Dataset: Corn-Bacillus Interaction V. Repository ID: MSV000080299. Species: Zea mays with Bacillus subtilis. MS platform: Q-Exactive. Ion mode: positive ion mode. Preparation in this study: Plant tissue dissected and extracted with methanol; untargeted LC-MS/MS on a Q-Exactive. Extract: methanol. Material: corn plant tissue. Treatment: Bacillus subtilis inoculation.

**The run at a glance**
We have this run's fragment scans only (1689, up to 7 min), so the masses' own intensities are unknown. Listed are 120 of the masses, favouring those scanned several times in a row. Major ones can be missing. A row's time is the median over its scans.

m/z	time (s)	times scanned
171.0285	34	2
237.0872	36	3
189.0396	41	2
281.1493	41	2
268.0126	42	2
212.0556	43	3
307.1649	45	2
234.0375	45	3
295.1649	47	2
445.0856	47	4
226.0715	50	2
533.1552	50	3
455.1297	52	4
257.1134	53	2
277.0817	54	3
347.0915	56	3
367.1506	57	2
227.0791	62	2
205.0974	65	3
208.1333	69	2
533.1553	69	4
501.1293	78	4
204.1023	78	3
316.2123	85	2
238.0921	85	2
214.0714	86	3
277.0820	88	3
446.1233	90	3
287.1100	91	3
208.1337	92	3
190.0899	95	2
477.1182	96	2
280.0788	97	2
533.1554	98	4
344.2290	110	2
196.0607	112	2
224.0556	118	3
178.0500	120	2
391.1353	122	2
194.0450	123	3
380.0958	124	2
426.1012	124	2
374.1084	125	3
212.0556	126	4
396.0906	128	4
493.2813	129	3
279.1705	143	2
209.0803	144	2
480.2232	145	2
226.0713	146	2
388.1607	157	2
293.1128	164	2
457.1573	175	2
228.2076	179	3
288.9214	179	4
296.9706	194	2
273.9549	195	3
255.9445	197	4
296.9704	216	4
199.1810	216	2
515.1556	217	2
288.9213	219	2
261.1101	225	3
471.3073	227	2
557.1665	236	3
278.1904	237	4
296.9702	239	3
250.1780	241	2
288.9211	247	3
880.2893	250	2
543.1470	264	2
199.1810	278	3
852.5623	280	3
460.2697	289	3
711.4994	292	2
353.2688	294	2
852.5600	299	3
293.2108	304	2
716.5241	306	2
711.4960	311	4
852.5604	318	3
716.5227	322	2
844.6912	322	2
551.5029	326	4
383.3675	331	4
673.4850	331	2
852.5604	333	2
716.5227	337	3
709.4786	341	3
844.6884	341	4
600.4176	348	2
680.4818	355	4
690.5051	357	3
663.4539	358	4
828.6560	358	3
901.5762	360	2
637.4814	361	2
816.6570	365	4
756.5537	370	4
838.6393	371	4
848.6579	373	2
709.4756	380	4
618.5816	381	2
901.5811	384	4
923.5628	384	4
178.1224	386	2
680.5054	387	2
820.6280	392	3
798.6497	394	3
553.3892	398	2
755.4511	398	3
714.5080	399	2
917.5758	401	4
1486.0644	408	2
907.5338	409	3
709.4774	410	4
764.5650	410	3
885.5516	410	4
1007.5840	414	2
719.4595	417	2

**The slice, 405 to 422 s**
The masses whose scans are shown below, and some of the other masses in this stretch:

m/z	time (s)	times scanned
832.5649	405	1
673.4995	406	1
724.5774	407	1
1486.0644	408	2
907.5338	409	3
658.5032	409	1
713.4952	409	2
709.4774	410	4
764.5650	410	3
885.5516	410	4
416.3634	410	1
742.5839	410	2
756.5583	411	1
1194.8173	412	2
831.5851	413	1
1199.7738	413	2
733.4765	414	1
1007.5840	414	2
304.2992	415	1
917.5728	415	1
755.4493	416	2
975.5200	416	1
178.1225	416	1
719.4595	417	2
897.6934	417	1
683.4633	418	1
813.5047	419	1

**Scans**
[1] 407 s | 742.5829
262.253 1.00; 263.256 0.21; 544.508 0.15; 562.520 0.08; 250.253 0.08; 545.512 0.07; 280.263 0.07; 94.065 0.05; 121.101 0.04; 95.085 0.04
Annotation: [M+H]+ of HexCer 36:2;O3, C42H79NO9.
Peak formulas, by exact mass:
  94.065 C6H8N+
  95.085 C7H11+
  121.101 C9H13+
  250.253 C17H32N+
  262.253 C18H32N+
  280.263 C18H34NO+
  544.508 C36H66NO2+
  562.520 C36H68NO3+

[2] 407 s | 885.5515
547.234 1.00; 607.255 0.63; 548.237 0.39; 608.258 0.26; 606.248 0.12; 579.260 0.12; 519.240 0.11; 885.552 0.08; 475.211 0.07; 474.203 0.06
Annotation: Likely formula C55H72N4O6 ([M+H]+, ion C55H73N4O6+).
Peak formulas, by exact mass:
  474.203 C27H28N3O5+
  519.240 C32H31N4O3+
  547.234 C33H31N4O4+
  579.260 C34H35N4O5+
  606.248 C35H34N4O6+•
  607.255 C35H35N4O6+
  885.552 precursor

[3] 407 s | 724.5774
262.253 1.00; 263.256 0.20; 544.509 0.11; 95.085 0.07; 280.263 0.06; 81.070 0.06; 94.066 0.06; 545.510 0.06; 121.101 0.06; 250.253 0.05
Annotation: Likely the lipid HexCer 36:3;O2 (C42H77NO8, [M+H]+).
Peak formulas, by exact mass:
  81.070 C6H9+
  94.066 C6H8N+
  95.085 C7H11+
  121.101 C9H13+
  250.253 C17H32N+
  262.253 C18H32N+
  280.263 C18H34NO+
  544.509 C36H66NO2+
  545.510 C40H65+

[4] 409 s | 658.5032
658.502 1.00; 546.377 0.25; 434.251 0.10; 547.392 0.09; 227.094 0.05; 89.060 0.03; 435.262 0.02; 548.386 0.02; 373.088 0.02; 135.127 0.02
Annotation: Low-mass fragments fit 89.060 C4H9O2+.

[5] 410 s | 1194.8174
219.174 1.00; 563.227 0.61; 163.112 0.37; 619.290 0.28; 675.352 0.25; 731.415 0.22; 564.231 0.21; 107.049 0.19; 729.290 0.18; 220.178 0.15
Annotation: Likely Antioxidant 1010, CC(C)(C)c1cc(CCC(=O)OCC(COC(=O)CCc2cc(C(C)(C)C)c(O)c(C(C)(C)C)c2)(COC(=O)CCc2cc(C(C)(C)C)c(O)c(C(C)(C)C)c2)COC(=O)CCc2cc(C(C)(C)C)c(O)c(C(C)(C)C)c2)cc(C(C)(C)C)c1O (C73H108O12, [M+NH4]+).
Ranked candidates for C73H108O12 [M+NH4]+:
  Antioxidant 1010, CC(C)(C)c1cc(CCC(=O)OCC(COC(=O)CCc2cc(C(C)(C)C)c(O)c(C(C)(C)C)c2)(COC(=O)CCc2cc(C(C)(C)C)c(O)c(C(C)(C)C)c2)COC(=O)CCc2cc(C(C)(C)C)c(O)c(C(C)(C)C)c2)cc(C(C)(C)C)c1O, p=84%
  not listed, p=16%
Peak formulas, by exact mass:
  107.049 C7H7O+ hydroxybenzyl
  163.112 C11H15O+
  219.174 C15H23O+ from *Cc1cc(C(C)(C)C)c(O)c(C(C)(C)C)c1
  675.352 C40H51O9+
  729.290 C41H45O12+
  731.415 C44H59O9+

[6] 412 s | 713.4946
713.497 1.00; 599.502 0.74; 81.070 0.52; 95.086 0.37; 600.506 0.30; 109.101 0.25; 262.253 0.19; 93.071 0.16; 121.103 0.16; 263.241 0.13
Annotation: Best ion formula, uncertain: C39H71NO8P+. The selected precursor is its M+1 isotope peak.

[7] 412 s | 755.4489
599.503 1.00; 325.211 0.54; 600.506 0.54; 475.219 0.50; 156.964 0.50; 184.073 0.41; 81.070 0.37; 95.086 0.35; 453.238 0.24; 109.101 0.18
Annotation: Low-mass fragments fit 109.101 C8H13+, 95.086 C7H11+, 81.070 C6H9+.

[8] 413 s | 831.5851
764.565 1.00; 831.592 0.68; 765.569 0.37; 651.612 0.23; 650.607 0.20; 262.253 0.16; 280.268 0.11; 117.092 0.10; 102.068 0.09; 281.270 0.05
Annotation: Best ion formula, uncertain: C49H84O8P+. This scan alone may not settle the call.

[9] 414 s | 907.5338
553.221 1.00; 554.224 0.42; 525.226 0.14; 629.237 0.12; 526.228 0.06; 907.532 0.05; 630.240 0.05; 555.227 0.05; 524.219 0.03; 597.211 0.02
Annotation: Elutes with scan 2, and together they fit one molecule, C55H72N4O6, as [M+H]+ there and [M+Na]+ here. So this ion is probably C55H72N4NaO6+.
Ranked candidates for C55H72N4O6 [M+Na]+:
  Pheophytin-b, C=Cc1c(C)c2cc3nc(c4c5[nH]c(cc6nc(cc1[nH]2)C(C=O)=C6CC)c(C)c5C(=O)C4C(=O)OC)C(CCC(=O)OCC=C(C)CCCC(C)CCCC(C)CCCC(C)C)C3C, p=13%
  not listed, p=87%

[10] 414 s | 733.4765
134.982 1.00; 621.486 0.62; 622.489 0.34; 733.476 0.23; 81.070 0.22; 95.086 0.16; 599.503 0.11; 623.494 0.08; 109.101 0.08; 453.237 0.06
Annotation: [M+Na]+ of C40H71O8P; a weak lead is CCCCCC=CCC=CCCCCCCCC(=O)OCC(COP(=O)(O)OC)OC(=O)CCCCCCCC=CCC=CCCCCC or something close to it.
Peak formulas, by exact mass:
  81.070 C6H9+
  95.086 C7H11+
  109.101 C8H13+
  134.982 CH5NaO4P+
  453.237 C22H39NaO6P+
  733.476 precursor

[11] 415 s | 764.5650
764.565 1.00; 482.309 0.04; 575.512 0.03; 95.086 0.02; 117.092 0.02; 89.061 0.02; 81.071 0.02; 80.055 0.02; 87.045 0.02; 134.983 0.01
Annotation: Elutes with scan 1, and the two masses fit one molecule, C42H79NO9, as [M+H]+ there and [M+Na]+ here. Likely the lipid HexCer 36:2;O3 (C42H79NO9, [M+Na]+). This scan alone may not settle the call.
Peak formulas, by exact mass:
  81.071 C6H9+
  87.045 C4H7O2+
  95.086 C7H11+
  117.092 C6H13O2+
  764.565 precursor

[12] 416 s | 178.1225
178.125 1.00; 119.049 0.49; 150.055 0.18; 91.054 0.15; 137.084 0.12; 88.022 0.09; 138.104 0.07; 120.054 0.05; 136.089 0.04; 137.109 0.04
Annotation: Mass differences fit C3H9N to 119.049. Low-mass fragments fit 91.054 C7H7+. Possible markers: 91.054 (benzyl or tropylium).

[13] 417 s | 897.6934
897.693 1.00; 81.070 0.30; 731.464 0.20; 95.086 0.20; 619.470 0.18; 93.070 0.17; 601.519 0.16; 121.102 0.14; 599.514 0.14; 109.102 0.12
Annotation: Likely formula C57H94O6 ([M+Na]+, ion C57H94NaO6+). This scan alone may not settle the call.
Peak formulas, by exact mass:
  81.070 C6H9+
  93.070 C7H9+
  95.086 C7H11+
  121.102 C9H13+
  599.514 C41H68NaO+
  897.693 precursor

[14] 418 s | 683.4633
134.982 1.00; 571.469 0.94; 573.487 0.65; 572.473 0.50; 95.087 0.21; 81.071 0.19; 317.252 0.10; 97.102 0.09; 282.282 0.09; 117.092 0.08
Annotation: [M+Na]+ of C36H69O8P; a weak lead is CCCCCCCCCC=CCCCCCCCC(=O)OC(COC(=O)CCCCCCCCCCCC)COP(=O)(O)OC or something close to it.
Peak formulas, by exact mass:
  81.071 C6H9+
  95.087 C7H11+
  97.102 C7H13+
  117.092 C6H13O2+
  134.982 CH5NaO4P+
  571.469 C35H64NaO4+
  573.487 C35H66NaO4+

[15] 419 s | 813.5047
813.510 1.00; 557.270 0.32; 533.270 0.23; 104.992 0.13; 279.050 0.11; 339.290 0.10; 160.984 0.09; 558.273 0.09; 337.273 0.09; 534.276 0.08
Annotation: Unknown.

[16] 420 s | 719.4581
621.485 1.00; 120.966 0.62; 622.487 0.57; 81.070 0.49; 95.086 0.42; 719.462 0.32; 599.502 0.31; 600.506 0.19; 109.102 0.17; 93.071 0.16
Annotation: Best ion formula, uncertain: C39H69NaO8P+.
Peak formulas, by exact mass:
  81.070 C6H9+
  93.071 C7H9+
  95.086 C7H11+
  109.102 C8H13+
  599.502 C37H68NaO4+
  621.485 C39H66NaO4+ loss of H3PO4
  719.462 precursor

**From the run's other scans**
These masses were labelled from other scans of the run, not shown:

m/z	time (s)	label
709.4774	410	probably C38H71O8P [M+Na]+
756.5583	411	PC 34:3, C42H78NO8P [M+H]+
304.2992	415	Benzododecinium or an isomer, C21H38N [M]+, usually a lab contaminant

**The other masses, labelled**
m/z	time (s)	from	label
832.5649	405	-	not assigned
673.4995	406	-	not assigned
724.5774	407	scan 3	likely HexCer 36:3;O2, C42H77NO8 [M+H]+
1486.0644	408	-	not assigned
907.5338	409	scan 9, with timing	probably [M+Na]+ of the molecule that gives 885.5516 (C55H72N4O6)
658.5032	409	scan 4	not assigned
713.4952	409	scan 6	perhaps an isotope peak of C39H71NO8P+
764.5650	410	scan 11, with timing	probably [M+Na]+ of the molecule that gives 742.5839 (HexCer 36:2;O3)
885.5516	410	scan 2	probably C55H72N4O6 [M+H]+
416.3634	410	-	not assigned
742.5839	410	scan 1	HexCer 36:2;O3, C42H79NO9 [M+H]+
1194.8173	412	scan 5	likely Antioxidant 1010, C73H108O12 [M+NH4]+, usually a lab contaminant
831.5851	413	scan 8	tentatively C49H84O8P+
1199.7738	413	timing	probably [M+Na]+ of the molecule that gives 1194.8173 (likely Antioxidant 1010), usually a lab contaminant
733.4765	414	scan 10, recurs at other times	tentatively CCCCCC=CCC=CCCCCCCCC(=O)OCC(COP(=O)(O)OC)OC(=O)CCCCCCCC=CCC=CCCCCC or an isomer, C40H71O8P [M+Na]+ (perhaps background, or a peak's tail)
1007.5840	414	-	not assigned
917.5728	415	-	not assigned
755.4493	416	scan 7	not assigned
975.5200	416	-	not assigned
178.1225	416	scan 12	not assigned
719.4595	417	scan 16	tentatively C39H69NaO8P+
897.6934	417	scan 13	probably C57H94O6 [M+Na]+
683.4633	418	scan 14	tentatively CCCCCCCCCC=CCCCCCCCC(=O)OC(COC(=O)CCCCCCCCCCCC)COP(=O)(O)OC or an isomer, C36H69O8P [M+Na]+
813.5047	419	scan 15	not assigned

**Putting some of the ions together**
- At 410 s, 2 masses probably come from one molecule, C55H72N4O6: 885.5516 [M+H]+ and 907.5338 [M+Na]+.
- At 410 s, 2 masses probably come from one molecule, HexCer 36:2;O3 (C42H79NO9): 742.5839 [M+H]+ and 764.5650 [M+Na]+.
- At 412 s, 2 masses probably come from one molecule, likely Antioxidant 1010 (C73H108O12), usually a lab contaminant: 1194.8173 [M+NH4]+ and 1199.7738 [M+Na]+.